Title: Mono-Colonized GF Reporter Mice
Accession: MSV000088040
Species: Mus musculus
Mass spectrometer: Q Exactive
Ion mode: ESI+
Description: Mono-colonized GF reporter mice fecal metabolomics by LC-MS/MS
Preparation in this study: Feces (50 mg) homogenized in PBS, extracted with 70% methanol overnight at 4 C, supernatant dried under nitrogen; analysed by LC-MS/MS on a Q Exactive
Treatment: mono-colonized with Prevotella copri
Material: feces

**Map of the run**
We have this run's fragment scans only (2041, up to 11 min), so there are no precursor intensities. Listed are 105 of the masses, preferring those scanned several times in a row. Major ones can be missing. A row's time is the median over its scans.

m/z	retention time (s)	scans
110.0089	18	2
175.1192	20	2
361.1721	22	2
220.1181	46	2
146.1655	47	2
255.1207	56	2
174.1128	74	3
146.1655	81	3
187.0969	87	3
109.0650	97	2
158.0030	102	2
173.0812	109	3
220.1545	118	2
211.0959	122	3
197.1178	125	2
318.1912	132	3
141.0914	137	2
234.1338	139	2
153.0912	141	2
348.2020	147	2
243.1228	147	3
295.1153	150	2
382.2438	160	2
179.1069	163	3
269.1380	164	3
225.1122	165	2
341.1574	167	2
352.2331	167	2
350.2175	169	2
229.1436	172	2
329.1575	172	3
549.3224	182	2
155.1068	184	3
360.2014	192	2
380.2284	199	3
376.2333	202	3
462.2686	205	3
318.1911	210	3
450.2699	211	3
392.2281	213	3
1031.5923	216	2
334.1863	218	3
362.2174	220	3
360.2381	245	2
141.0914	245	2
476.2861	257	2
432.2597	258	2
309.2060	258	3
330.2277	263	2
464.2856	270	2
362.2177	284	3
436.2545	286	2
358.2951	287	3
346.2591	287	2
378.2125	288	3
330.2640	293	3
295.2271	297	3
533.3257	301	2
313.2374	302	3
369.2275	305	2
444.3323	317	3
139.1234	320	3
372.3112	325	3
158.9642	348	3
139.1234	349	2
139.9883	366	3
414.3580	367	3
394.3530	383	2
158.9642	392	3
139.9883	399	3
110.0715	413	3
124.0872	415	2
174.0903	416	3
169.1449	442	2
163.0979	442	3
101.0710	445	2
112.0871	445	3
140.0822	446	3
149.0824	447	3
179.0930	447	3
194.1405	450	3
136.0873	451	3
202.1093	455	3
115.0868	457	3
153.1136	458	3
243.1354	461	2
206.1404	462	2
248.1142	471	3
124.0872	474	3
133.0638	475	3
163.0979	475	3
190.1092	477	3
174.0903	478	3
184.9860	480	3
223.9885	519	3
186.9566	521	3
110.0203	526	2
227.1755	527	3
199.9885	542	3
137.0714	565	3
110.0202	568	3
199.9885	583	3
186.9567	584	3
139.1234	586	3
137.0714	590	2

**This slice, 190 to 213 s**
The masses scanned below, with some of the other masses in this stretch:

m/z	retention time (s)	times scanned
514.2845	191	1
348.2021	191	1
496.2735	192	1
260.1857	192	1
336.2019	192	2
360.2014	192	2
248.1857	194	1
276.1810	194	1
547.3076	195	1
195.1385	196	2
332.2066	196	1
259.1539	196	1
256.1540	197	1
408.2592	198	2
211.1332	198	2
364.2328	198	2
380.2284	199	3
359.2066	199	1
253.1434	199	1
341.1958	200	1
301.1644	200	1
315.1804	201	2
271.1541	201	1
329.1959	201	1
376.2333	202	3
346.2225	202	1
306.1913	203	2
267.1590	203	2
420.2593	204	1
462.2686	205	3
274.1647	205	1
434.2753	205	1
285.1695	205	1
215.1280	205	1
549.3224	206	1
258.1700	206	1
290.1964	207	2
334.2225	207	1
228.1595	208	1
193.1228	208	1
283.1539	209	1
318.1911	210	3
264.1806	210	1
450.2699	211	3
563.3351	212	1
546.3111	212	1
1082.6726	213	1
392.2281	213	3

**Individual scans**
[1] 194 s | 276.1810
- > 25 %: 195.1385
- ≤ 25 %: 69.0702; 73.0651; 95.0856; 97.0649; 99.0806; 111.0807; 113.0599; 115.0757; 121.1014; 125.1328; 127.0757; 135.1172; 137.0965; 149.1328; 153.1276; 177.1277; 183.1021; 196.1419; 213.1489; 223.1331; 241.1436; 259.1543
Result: The ion is C13H26NO5+. Estimated probability 1.00.
Peak formulas, by exact mass:
69.0702 C5H9+
73.0651 C4H9O+
95.0856 C7H11+ loss of C6H15NO5
97.0649 C6H9O+ loss of C7H17NO4
99.0806 C6H11O+ loss of C7H15NO4
111.0807 C7H11O+ loss of C6H15NO4
113.0599 C6H9O2+ loss of C7H17NO3
115.0757 C6H11O2+ loss of C7H15NO3
125.1328 C9H17+ loss of C4H9NO5
127.0757 C7H11O2+ loss of C6H15NO3
135.1172 C10H15+
149.1328 C11H17+
153.1276 C10H17O+ loss of C3H9NO4
177.1277 C12H17O+
183.1021 C10H15O3+
195.1385 C12H19O2+
213.1489 C12H21O3+ loss of CH5NO2
223.1331 C13H19O3+ loss of 2 H2O + NH3
241.1436 C13H21O4+ loss of H2O + NH3
259.1543 C13H23O5+ loss of NH3

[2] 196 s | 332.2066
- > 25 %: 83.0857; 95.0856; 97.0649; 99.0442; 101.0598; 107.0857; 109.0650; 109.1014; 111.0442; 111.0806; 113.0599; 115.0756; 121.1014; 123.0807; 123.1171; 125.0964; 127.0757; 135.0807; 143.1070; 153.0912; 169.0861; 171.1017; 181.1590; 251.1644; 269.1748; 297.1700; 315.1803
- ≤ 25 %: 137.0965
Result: Ion C16H30NO6+, likely [M+NH4]+ of C16H26O6; structure open. Estimated probability 0.95.
Peak formulas, by exact mass:
83.0857 C6H11+
95.0856 C7H11+
97.0649 C6H9O+
99.0442 C5H7O2+
101.0598 C5H9O2+
107.0857 C8H11+
109.0650 C7H9O+
109.1014 C8H13+
111.0442 C6H7O2+
111.0806 C7H11O+
113.0599 C6H9O2+
115.0756 C6H11O2+
123.1171 C9H15+
125.0964 C8H13O+
127.0757 C7H11O2+
135.0807 C9H11O+
143.1070 C8H15O2+ loss of C8H15NO4
153.0912 C9H13O2+ loss of C7H17NO4
169.0861 C9H13O3+ loss of C7H17NO3
171.1017 C9H15O3+ loss of C7H15NO3
181.1590 C12H21O+ loss of C4H9NO5
251.1644 C15H23O3+
269.1748 C15H25O4+ loss of CH5NO2
297.1700 C16H25O5+ loss of H2O + NH3
315.1803 C16H27O6+ loss of NH3

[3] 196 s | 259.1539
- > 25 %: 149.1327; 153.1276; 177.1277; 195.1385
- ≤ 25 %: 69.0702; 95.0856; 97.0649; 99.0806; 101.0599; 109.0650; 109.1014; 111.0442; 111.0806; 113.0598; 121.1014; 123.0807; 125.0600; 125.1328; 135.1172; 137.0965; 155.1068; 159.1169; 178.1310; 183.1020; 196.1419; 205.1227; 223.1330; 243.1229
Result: Ion C13H23O5+, likely [M+H]+ of C13H22O5; structure open. Estimated probability 0.94.
Peak formulas, by exact mass:
69.0702 C5H9+ loss of C8H14O5
95.0856 C7H11+ loss of C6H12O5
97.0649 C6H9O+ loss of C7H14O4
99.0806 C6H11O+ loss of C7H12O4
101.0599 C5H9O2+ loss of C8H14O3
109.0650 C7H9O+ loss of C6H14O4
109.1014 C8H13+ loss of C5H10O5
111.0442 C6H7O2+ loss of C7H16O3
111.0806 C7H11O+ loss of C6H12O4
113.0598 C6H9O2+ loss of C7H14O3
125.0600 C7H9O2+ loss of C6H14O3
125.1328 C9H17+ loss of C4H6O5
135.1172 C10H15+ loss of C3H8O5
149.1327 C11H17+ loss of C2H6O5
153.1276 C10H17O+ loss of C3H6O4
155.1068 C9H15O2+ loss of C4H8O3
159.1169 C12H15+
177.1277 C12H17O+
183.1020 C10H15O3+ loss of C3H8O2
195.1385 C12H19O2+ loss of CH2O2 + H2O
205.1227 C13H17O2+ loss of 3 H2O
223.1330 C13H19O3+ loss of 2 H2O
243.1229 C12H19O5+ loss of CH4

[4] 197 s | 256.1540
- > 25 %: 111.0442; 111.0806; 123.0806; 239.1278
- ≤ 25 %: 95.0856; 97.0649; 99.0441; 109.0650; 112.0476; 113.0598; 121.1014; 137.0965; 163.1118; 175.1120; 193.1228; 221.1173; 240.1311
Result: Ion C13H22NO4+, likely [M+NH4]+ of C13H18O4; structure open. Estimated probability 0.95.
Peak formulas, by exact mass:
95.0856 C7H11+ loss of C6H11NO4
97.0649 C6H9O+ loss of C7H13NO3
99.0441 C5H7O2+ loss of C8H15NO2
109.0650 C7H9O+ loss of C6H13NO3
111.0442 C6H7O2+ loss of C7H15NO2
111.0806 C7H11O+ loss of C6H11NO3
113.0598 C6H9O2+ loss of C7H13NO2
163.1118 C11H15O+ loss of C2H7NO3
175.1120 C12H15O+
193.1228 C12H17O2+ loss of CH5NO2
221.1173 C13H17O3+ loss of H2O + NH3
239.1278 C13H19O4+ loss of NH3

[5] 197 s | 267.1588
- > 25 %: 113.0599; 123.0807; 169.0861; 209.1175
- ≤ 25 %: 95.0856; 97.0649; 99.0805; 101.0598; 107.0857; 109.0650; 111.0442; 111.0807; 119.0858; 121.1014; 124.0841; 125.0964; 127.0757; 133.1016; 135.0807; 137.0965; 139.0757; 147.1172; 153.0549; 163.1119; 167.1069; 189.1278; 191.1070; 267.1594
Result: The ion is C15H23O4+. Estimated probability 0.99.
Peak formulas, by exact mass:
95.0856 C7H11+ loss of C8H12O4
97.0649 C6H9O+ loss of C9H14O3
99.0805 C6H11O+ loss of C9H12O3
101.0598 C5H9O2+ loss of C10H14O2
107.0857 C8H11+ loss of C7H12O4
109.0650 C7H9O+ loss of C8H14O3
111.0442 C6H7O2+ loss of C9H16O2
111.0807 C7H11O+ loss of C8H12O3
113.0599 C6H9O2+ loss of C9H14O2
119.0858 C9H11+ loss of C6H12O4
125.0964 C8H13O+ loss of C7H10O3
127.0757 C7H11O2+ loss of C8H12O2
133.1016 C10H13+ loss of C5H10O4
135.0807 C9H11O+ loss of C6H12O3
139.0757 C8H11O2+ loss of C7H12O2
147.1172 C11H15+ loss of C4H8O4
153.0549 C8H9O3+ loss of C7H14O
163.1119 C11H15O+ loss of C4H8O3
167.1069 C10H15O2+ loss of C5H8O2
169.0861 C9H13O3+ loss of C6H10O
189.1278 C13H17O+ loss of C2H6O3
191.1070 C12H15O2+ loss of C3H8O2
209.1175 C12H17O3+ loss of C3H6O
267.1594 C15H23O4+ (precursor)

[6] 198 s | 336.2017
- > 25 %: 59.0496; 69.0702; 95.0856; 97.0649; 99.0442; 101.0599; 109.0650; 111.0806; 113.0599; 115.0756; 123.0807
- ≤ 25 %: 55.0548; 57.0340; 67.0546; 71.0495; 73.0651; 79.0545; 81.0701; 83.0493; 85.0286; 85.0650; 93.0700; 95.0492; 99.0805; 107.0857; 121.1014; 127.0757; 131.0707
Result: Ion C15H30NO7+, likely [M+NH4]+ of C15H26O7; structure open. Estimated probability 0.80.
Peak formulas, by exact mass:
55.0548 C4H7+
57.0340 C3H5O+
59.0496 C3H7O+
67.0546 C5H7+
69.0702 C5H9+
71.0495 C4H7O+
73.0651 C4H9O+
79.0545 C6H7+
81.0701 C6H9+
83.0493 C5H7O+
85.0286 C4H5O2+
85.0650 C5H9O+
93.0700 C7H9+
95.0492 C6H7O+
95.0856 C7H11+
97.0649 C6H9O+
99.0442 C5H7O2+
99.0805 C6H11O+
101.0599 C5H9O2+
107.0857 C8H11+
109.0650 C7H9O+
111.0806 C7H11O+
113.0599 C6H9O2+
115.0756 C6H11O2+
127.0757 C7H11O2+
131.0707 C6H11O3+

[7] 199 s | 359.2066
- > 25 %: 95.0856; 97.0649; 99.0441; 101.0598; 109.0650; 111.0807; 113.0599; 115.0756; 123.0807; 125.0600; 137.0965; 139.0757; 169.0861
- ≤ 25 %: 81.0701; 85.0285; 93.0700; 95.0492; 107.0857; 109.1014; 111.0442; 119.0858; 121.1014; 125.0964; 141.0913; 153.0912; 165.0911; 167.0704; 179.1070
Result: The ion is C18H31O7+. Estimated probability 0.90.
Peak formulas, by exact mass:
81.0701 C6H9+
85.0285 C4H5O2+
93.0700 C7H9+
95.0492 C6H7O+
95.0856 C7H11+
97.0649 C6H9O+
99.0441 C5H7O2+
101.0598 C5H9O2+
107.0857 C8H11+
109.0650 C7H9O+
109.1014 C8H13+
111.0442 C6H7O2+
111.0807 C7H11O+
113.0599 C6H9O2+
115.0756 C6H11O2+
119.0858 C9H11+
125.0600 C7H9O2+
125.0964 C8H13O+
139.0757 C8H11O2+
141.0913 C8H13O2+
153.0912 C9H13O2+
165.0911 C10H13O2+ loss of C8H18O5
167.0704 C9H11O3+ loss of C9H20O4
169.0861 C9H13O3+ loss of C9H18O4
179.1070 C11H15O2+ loss of C7H16O5

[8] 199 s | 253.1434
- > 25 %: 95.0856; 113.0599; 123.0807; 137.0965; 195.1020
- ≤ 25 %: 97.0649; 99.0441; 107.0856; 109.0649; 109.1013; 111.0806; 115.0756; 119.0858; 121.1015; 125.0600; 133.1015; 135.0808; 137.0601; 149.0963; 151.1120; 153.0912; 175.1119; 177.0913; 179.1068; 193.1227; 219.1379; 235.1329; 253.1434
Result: The ion is C14H21O4+. Estimated probability 0.99.
Peak formulas, by exact mass:
95.0856 C7H11+ loss of C7H10O4
97.0649 C6H9O+ loss of C8H12O3
99.0441 C5H7O2+ loss of C9H14O2
107.0856 C8H11+ loss of C6H10O4
109.0649 C7H9O+ loss of C7H12O3
109.1013 C8H13+ loss of C6H8O4
111.0806 C7H11O+ loss of C7H10O3
113.0599 C6H9O2+ loss of C8H12O2
115.0756 C6H11O2+ loss of C8H10O2
119.0858 C9H11+ loss of C5H10O4
125.0600 C7H9O2+ loss of C7H12O2
133.1015 C10H13+ loss of C4H8O4
135.0808 C9H11O+ loss of C5H10O3
137.0601 C8H9O2+ loss of C6H12O2
149.0963 C10H13O+ loss of C4H8O3
151.1120 C10H15O+ loss of C4H6O3
153.0912 C9H13O2+ loss of C5H8O2
175.1119 C12H15O+ loss of C2H6O3
177.0913 C11H13O2+ loss of C3H8O2
179.1068 C11H15O2+ loss of C3H6O2
193.1227 C12H17O2+ loss of C2H4O2
195.1020 C11H15O3+ loss of C3H6O
235.1329 C14H19O3+ loss of H2O
253.1434 C14H21O4+ (precursor)

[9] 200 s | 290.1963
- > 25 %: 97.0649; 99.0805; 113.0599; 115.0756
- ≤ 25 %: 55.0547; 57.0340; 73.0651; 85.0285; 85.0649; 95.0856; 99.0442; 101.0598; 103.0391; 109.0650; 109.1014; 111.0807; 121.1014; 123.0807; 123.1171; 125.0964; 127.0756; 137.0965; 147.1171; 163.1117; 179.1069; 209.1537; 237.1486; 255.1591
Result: The ion is C14H28NO5+. Estimated probability 0.92.
Peak formulas, by exact mass:
55.0547 C4H7+
57.0340 C3H5O+
73.0651 C4H9O+
85.0285 C4H5O2+
85.0649 C5H9O+
95.0856 C7H11+ loss of C7H17NO5
97.0649 C6H9O+ loss of C8H19NO4
99.0442 C5H7O2+ loss of C9H21NO3
99.0805 C6H11O+ loss of C8H17NO4
101.0598 C5H9O2+ loss of C9H19NO3
103.0391 C4H7O3+ loss of C10H21NO2
109.0650 C7H9O+
109.1014 C8H13+ loss of C6H15NO5
111.0807 C7H11O+ loss of C7H17NO4
113.0599 C6H9O2+ loss of C8H19NO3
115.0756 C6H11O2+ loss of C8H17NO3
123.1171 C9H15+ loss of C5H13NO5
125.0964 C8H13O+ loss of C6H15NO4
127.0756 C7H11O2+ loss of C7H17NO3
147.1171 C11H15+
163.1117 C11H15O+
179.1069 C11H15O2+
209.1537 C13H21O2+
237.1486 C14H21O3+ loss of 2 H2O + NH3
255.1591 C14H23O4+ loss of H2O + NH3

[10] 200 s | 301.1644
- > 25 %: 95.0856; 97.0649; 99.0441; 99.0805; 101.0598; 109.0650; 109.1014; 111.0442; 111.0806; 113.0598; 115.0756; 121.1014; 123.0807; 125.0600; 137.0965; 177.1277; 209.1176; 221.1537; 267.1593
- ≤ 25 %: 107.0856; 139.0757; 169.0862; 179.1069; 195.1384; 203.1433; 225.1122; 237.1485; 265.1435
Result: The ion is C15H25O6+. Estimated probability 0.92.
Peak formulas, by exact mass:
95.0856 C7H11+
97.0649 C6H9O+
99.0441 C5H7O2+
99.0805 C6H11O+
101.0598 C5H9O2+
107.0856 C8H11+ loss of C7H14O6
109.0650 C7H9O+ loss of C8H16O5
109.1014 C8H13+ loss of C7H12O6
111.0442 C6H7O2+ loss of C9H18O4
111.0806 C7H11O+ loss of C8H14O5
113.0598 C6H9O2+ loss of C9H16O4
115.0756 C6H11O2+ loss of C9H14O4
125.0600 C7H9O2+ loss of C8H16O4
139.0757 C8H11O2+ loss of C7H14O4
169.0862 C9H13O3+ loss of C6H12O3
177.1277 C12H17O+ loss of C3H8O5
179.1069 C11H15O2+ loss of C4H10O4
195.1384 C12H19O2+ loss of C3H6O4
203.1433 C14H19O+
209.1176 C12H17O3+ loss of C3H8O3
221.1537 C14H21O2+ loss of CH4O4
225.1122 C12H17O4+ loss of C3H8O2
237.1485 C14H21O3+ loss of CH2O2 + H2O
265.1435 C15H21O4+ loss of 2 H2O

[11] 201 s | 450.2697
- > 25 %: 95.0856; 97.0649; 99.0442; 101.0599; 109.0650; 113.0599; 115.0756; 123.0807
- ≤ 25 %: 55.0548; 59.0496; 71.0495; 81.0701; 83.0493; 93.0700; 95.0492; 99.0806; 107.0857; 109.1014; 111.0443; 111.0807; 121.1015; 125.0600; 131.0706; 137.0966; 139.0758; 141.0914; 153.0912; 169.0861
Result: Ion C21H40NO9+, likely [M+NH4]+ of C21H36O9; structure open. Estimated probability 0.97.
Peak formulas, by exact mass:
55.0548 C4H7+
59.0496 C3H7O+
71.0495 C4H7O+
81.0701 C6H9+
83.0493 C5H7O+
93.0700 C7H9+
95.0492 C6H7O+
95.0856 C7H11+
97.0649 C6H9O+
99.0442 C5H7O2+
99.0806 C6H11O+
101.0599 C5H9O2+
107.0857 C8H11+
109.0650 C7H9O+
109.1014 C8H13+
111.0443 C6H7O2+
111.0807 C7H11O+
113.0599 C6H9O2+
115.0756 C6H11O2+
125.0600 C7H9O2+
131.0706 C6H11O3+
139.0758 C8H11O2+
141.0914 C8H13O2+
153.0912 C9H13O2+
169.0861 C9H13O3+

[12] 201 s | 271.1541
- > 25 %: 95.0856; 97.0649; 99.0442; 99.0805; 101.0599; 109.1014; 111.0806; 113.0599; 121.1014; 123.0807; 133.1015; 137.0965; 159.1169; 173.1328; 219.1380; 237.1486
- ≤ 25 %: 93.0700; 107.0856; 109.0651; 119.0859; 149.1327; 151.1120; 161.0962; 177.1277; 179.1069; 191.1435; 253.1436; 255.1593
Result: The ion is C14H23O5+. Estimated probability 0.99.
Peak formulas, by exact mass:
93.0700 C7H9+ loss of C7H14O5
95.0856 C7H11+ loss of C7H12O5
97.0649 C6H9O+ loss of C8H14O4
99.0442 C5H7O2+ loss of C9H16O3
99.0805 C6H11O+ loss of C8H12O4
101.0599 C5H9O2+ loss of C9H14O3
107.0856 C8H11+ loss of C6H12O5
109.0651 C7H9O+ loss of C7H14O4
109.1014 C8H13+ loss of C6H10O5
111.0806 C7H11O+ loss of C7H12O4
113.0599 C6H9O2+ loss of C8H14O3
119.0859 C9H11+ loss of C5H12O5
133.1015 C10H13+ loss of C4H10O5
149.1327 C11H17+ loss of C3H6O5
151.1120 C10H15O+ loss of C4H8O4
159.1169 C12H15+
161.0962 C11H13O+
173.1328 C13H17+
177.1277 C12H17O+ loss of C2H6O4
179.1069 C11H15O2+ loss of C3H8O3
191.1435 C13H19O+ loss of CH4O4
253.1436 C14H21O4+ loss of H2O

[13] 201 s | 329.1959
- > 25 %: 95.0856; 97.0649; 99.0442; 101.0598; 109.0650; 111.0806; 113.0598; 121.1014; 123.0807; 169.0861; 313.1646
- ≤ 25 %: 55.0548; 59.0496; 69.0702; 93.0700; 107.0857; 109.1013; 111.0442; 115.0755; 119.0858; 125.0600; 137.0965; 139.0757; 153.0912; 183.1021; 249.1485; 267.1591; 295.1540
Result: Best ion formula, uncertain: C17H29O6+. This ion alone may not settle the call. Estimated probability 0.81.
Peak formulas, by exact mass:
55.0548 C4H7+
59.0496 C3H7O+
69.0702 C5H9+
93.0700 C7H9+
95.0856 C7H11+
97.0649 C6H9O+
99.0442 C5H7O2+
101.0598 C5H9O2+
107.0857 C8H11+
109.0650 C7H9O+
109.1013 C8H13+
111.0442 C6H7O2+
111.0806 C7H11O+
113.0598 C6H9O2+
115.0755 C6H11O2+
119.0858 C9H11+
125.0600 C7H9O2+
139.0757 C8H11O2+ loss of C9H18O4
153.0912 C9H13O2+ loss of C8H16O4
169.0861 C9H13O3+ loss of C8H16O3
183.1021 C10H15O3+ loss of C7H14O3
249.1485 C15H21O3+
267.1591 C15H23O4+ loss of C2H6O2
295.1540 C16H23O5+
313.1646 C16H25O6+ loss of CH4

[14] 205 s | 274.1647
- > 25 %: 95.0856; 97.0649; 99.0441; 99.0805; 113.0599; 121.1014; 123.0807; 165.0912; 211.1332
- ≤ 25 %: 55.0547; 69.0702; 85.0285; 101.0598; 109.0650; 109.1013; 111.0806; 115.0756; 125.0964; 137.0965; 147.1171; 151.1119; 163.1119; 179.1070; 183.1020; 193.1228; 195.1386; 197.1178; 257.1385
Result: The ion is C13H24NO5+. Estimated probability 0.99.
Peak formulas, by exact mass:
55.0547 C4H7+
69.0702 C5H9+
85.0285 C4H5O2+ loss of C9H19NO3
95.0856 C7H11+ loss of C6H13NO5
97.0649 C6H9O+ loss of C7H15NO4
99.0441 C5H7O2+ loss of C8H17NO3
99.0805 C6H11O+ loss of C7H13NO4
101.0598 C5H9O2+ loss of C8H15NO3
109.0650 C7H9O+ loss of C6H15NO4
109.1013 C8H13+ loss of C5H11NO5
111.0806 C7H11O+ loss of C6H13NO4
113.0599 C6H9O2+ loss of C7H15NO3
115.0756 C6H11O2+ loss of C7H13NO3
125.0964 C8H13O+ loss of C5H11NO4
147.1171 C11H15+
151.1119 C10H15O+ loss of C3H9NO4
163.1119 C11H15O+
165.0912 C10H13O2+
179.1070 C11H15O2+
183.1020 C10H15O3+ loss of C3H9NO2
193.1228 C12H17O2+
195.1386 C12H19O2+ loss of CH5NO3
197.1178 C11H17O3+ loss of C2H7NO2
211.1332 C12H19O3+ loss of CH5NO2
257.1385 C13H21O5+ loss of NH3

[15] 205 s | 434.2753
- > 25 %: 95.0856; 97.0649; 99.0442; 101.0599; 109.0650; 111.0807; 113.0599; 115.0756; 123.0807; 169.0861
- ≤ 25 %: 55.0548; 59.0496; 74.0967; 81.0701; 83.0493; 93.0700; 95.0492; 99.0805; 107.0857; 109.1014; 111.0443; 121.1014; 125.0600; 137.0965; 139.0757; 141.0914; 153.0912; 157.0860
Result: Best ion formula, uncertain: C21H40NO8+. Estimated probability 0.89.
Peak formulas, by exact mass:
55.0548 C4H7+
59.0496 C3H7O+
81.0701 C6H9+
83.0493 C5H7O+
93.0700 C7H9+
95.0492 C6H7O+
95.0856 C7H11+
97.0649 C6H9O+
99.0442 C5H7O2+
99.0805 C6H11O+
101.0599 C5H9O2+
107.0857 C8H11+
109.0650 C7H9O+
109.1014 C8H13+
111.0443 C6H7O2+
111.0807 C7H11O+
113.0599 C6H9O2+
115.0756 C6H11O2+
125.0600 C7H9O2+
139.0757 C8H11O2+
141.0914 C8H13O2+
153.0912 C9H13O2+
157.0860 C8H13O3+
169.0861 C9H13O3+

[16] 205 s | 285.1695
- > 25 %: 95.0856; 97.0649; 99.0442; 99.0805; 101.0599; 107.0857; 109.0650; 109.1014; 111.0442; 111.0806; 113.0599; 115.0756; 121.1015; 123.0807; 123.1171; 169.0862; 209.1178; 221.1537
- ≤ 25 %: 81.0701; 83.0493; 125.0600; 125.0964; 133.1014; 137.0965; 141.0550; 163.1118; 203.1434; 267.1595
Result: The ion is C15H25O5+. Estimated probability 1.00.
Peak formulas, by exact mass:
81.0701 C6H9+
83.0493 C5H7O+
95.0856 C7H11+ loss of C8H14O5
97.0649 C6H9O+ loss of C9H16O4
99.0442 C5H7O2+ loss of C10H18O3
99.0805 C6H11O+ loss of C9H14O4
101.0599 C5H9O2+ loss of C10H16O3
107.0857 C8H11+ loss of C7H14O5
109.0650 C7H9O+ loss of C8H16O4
109.1014 C8H13+ loss of C7H12O5
111.0442 C6H7O2+ loss of C9H18O3
111.0806 C7H11O+ loss of C8H14O4
113.0599 C6H9O2+ loss of C9H16O3
115.0756 C6H11O2+ loss of C9H14O3
123.1171 C9H15+ loss of C6H10O5
125.0600 C7H9O2+ loss of C8H16O3
125.0964 C8H13O+ loss of C7H12O4
133.1014 C10H13+ loss of C5H12O5
141.0550 C7H9O3+ loss of C8H16O2
163.1118 C11H15O+ loss of C4H10O4
169.0862 C9H13O3+ loss of C6H12O2
203.1434 C14H19O+
209.1178 C12H17O3+ loss of C3H8O2
221.1537 C14H21O2+ loss of CH2O2 + H2O
267.1595 C15H23O4+ loss of H2O

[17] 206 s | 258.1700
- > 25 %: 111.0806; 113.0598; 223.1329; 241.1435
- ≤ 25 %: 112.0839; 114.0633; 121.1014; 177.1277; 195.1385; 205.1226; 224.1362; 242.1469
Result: The ion is C13H24NO4+. Estimated probability 1.00. Class: Lactones.
Peak formulas, by exact mass:
111.0806 C7H11O+ loss of C6H13NO3
113.0598 C6H9O2+ loss of C7H15NO2
177.1277 C12H17O+
195.1385 C12H19O2+ loss of CH5NO2
205.1226 C13H17O2+ loss of 2 H2O + NH3
223.1329 C13H19O3+ loss of H2O + NH3
241.1435 C13H21O4+ loss of NH3

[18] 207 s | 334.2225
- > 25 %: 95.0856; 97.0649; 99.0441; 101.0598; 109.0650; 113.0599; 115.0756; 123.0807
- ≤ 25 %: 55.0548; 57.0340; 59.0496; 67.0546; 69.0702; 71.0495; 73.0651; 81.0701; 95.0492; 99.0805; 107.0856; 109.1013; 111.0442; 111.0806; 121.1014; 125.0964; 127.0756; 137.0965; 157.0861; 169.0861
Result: The ion is C16H32NO6+. Estimated probability 0.98.
Peak formulas, by exact mass:
55.0548 C4H7+
57.0340 C3H5O+
59.0496 C3H7O+
67.0546 C5H7+
69.0702 C5H9+
71.0495 C4H7O+
73.0651 C4H9O+
81.0701 C6H9+
95.0492 C6H7O+
95.0856 C7H11+
97.0649 C6H9O+
99.0441 C5H7O2+
99.0805 C6H11O+
101.0598 C5H9O2+
107.0856 C8H11+
109.0650 C7H9O+
109.1013 C8H13+
111.0442 C6H7O2+
111.0806 C7H11O+
113.0599 C6H9O2+
115.0756 C6H11O2+
125.0964 C8H13O+
127.0756 C7H11O2+
157.0861 C8H13O3+ loss of C8H19NO3
169.0861 C9H13O3+

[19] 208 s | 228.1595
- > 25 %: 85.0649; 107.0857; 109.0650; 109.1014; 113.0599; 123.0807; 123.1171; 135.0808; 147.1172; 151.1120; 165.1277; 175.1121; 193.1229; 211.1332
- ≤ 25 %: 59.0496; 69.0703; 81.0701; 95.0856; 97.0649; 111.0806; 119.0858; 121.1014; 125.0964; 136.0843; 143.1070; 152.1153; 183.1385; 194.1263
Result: The ion is C12H22NO3+. Estimated probability 1.00.
Peak formulas, by exact mass:
59.0496 C3H7O+ loss of C9H15NO2
69.0703 C5H9+ loss of C7H13NO3
81.0701 C6H9+ loss of C6H13NO3
85.0649 C5H9O+ loss of C7H13NO2
95.0856 C7H11+ loss of C5H11NO3
97.0649 C6H9O+ loss of C6H13NO2
107.0857 C8H11+ loss of C4H11NO3
109.0650 C7H9O+ loss of C5H13NO2
109.1014 C8H13+ loss of C4H9NO3
111.0806 C7H11O+ loss of C5H11NO2
113.0599 C6H9O2+ loss of C6H13NO
119.0858 C9H11+
123.1171 C9H15+ loss of C3H7NO3
125.0964 C8H13O+ loss of C4H9NO2
135.0808 C9H11O+
143.1070 C8H15O2+ loss of C4H7NO
147.1172 C11H15+
151.1120 C10H15O+ loss of C2H7NO2
165.1277 C11H17O+ loss of CH5NO2
175.1121 C12H15O+ loss of 2 H2O + NH3
183.1385 C11H19O2+ loss of CH3NO
193.1229 C12H17O2+ loss of H2O + NH3
211.1332 C12H19O3+ loss of NH3

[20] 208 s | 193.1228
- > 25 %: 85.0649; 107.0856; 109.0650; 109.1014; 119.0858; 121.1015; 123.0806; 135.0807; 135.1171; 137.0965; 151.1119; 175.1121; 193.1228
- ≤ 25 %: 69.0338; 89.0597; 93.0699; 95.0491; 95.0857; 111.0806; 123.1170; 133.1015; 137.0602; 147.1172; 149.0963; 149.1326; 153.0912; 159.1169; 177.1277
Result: The ion is C12H17O2+. Estimated probability 1.00.
Peak formulas, by exact mass:
69.0338 C4H5O+ loss of C8H12O
85.0649 C5H9O+ loss of C7H8O
93.0699 C7H9+ loss of C5H8O2
95.0491 C6H7O+ loss of C6H10O
95.0857 C7H11+ loss of C5H6O2
107.0856 C8H11+ loss of C4H6O2
109.0650 C7H9O+ loss of C5H8O
109.1014 C8H13+ loss of C4H4O2
111.0806 C7H11O+ loss of C5H6O
119.0858 C9H11+ loss of C3H6O2
123.1170 C9H15+ loss of C3H2O2
133.1015 C10H13+ loss of C2H4O2
135.0807 C9H11O+ loss of C3H6O
135.1171 C10H15+ loss of C2H2O2
137.0602 C8H9O2+ loss of C4H8
147.1172 C11H15+ loss of CH2O2
149.0963 C10H13O+ loss of C2H4O
149.1326 C11H17+ loss of CO2
151.1119 C10H15O+ loss of C2H2O
153.0912 C9H13O2+ loss of C3H4
175.1121 C12H15O+ loss of H2O
193.1228 C12H17O2+ (precursor)

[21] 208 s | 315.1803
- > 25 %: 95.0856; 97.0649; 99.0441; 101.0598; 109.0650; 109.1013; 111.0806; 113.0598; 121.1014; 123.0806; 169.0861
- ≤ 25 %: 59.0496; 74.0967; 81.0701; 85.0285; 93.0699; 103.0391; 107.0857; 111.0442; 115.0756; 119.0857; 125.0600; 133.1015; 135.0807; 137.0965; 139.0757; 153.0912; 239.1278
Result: Best ion formula, uncertain: C16H27O6+. Estimated probability 0.65.
Peak formulas, by exact mass:
59.0496 C3H7O+
81.0701 C6H9+
85.0285 C4H5O2+
93.0699 C7H9+
95.0856 C7H11+
97.0649 C6H9O+
99.0441 C5H7O2+
101.0598 C5H9O2+
103.0391 C4H7O3+
107.0857 C8H11+
109.0650 C7H9O+
109.1013 C8H13+
111.0442 C6H7O2+
111.0806 C7H11O+
113.0598 C6H9O2+
115.0756 C6H11O2+
119.0857 C9H11+ loss of C7H16O6
125.0600 C7H9O2+ loss of C9H18O4
133.1015 C10H13+ loss of C6H14O6
135.0807 C9H11O+ loss of C7H16O5
139.0757 C8H11O2+ loss of C8H16O4
153.0912 C9H13O2+ loss of C7H14O4
169.0861 C9H13O3+ loss of C7H14O3
239.1278 C13H19O4+ loss of C3H8O2

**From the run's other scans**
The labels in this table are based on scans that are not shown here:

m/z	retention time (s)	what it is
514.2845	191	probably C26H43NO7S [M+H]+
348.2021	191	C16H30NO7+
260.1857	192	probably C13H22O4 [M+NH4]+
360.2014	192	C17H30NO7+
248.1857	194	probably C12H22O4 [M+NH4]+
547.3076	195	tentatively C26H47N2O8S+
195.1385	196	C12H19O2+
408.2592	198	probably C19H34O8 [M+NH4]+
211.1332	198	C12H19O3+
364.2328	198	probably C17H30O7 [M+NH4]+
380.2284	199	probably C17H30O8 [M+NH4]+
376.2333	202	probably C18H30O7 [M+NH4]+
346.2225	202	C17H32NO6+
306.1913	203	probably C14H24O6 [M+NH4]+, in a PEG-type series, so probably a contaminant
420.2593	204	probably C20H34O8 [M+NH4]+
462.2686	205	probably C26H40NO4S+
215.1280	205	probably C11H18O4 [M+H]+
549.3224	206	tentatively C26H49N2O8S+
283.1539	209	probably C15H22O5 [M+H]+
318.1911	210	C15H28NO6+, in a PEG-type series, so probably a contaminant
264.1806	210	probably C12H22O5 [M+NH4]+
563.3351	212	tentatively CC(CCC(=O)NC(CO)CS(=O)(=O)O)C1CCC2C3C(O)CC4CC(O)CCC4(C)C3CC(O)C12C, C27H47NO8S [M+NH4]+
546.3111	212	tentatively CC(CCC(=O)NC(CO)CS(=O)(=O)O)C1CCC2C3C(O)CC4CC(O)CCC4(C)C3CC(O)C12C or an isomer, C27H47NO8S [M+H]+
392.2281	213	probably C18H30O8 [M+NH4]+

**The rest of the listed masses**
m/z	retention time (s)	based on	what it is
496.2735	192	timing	probably [M+H-H2O]+ of the molecule that gives 514.2845 (C26H43NO7S)
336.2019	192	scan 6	probably C15H26O7 [M+NH4]+
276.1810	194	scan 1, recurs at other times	C13H26NO5+ (perhaps background, or a peak's tail)
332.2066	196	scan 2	probably C16H26O6 [M+NH4]+
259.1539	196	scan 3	probably C13H22O5 [M+H]+
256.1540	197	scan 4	probably C13H18O4 [M+NH4]+
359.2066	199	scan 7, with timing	probably [M+H]+ of the molecule that gives 376.2333 (C18H30O7)
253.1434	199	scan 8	C14H21O4+
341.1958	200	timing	probably [M+H-H2O]+ of the molecule that gives 376.2333 (C18H30O7)
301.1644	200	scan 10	C15H25O6+
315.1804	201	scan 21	tentatively C16H27O6+
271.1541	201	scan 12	C14H23O5+
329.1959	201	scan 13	tentatively C17H29O6+
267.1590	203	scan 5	C15H23O4+
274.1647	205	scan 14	C13H24NO5+, in a PEG-type series, so probably a contaminant
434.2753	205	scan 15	tentatively C21H40NO8+
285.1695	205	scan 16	C15H25O5+
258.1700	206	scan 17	C13H24NO4+
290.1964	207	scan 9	C14H28NO5+
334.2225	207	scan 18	C16H32NO6+
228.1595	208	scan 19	C12H22NO3+
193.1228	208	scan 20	C12H17O2+
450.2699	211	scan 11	probably C21H36O9 [M+NH4]+, in a PEG-type series, so probably a contaminant
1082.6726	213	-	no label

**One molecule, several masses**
- At 191 s, 2 masses probably come from one molecule, C26H43NO7S: 514.2845 [M+H]+ and 496.2735 [M+H-H2O]+.
- At 202 s, 3 masses probably come from one molecule, C18H30O7: 376.2333 [M+NH4]+, 359.2066 [M+H]+ and 341.1958 [M+H-H2O]+.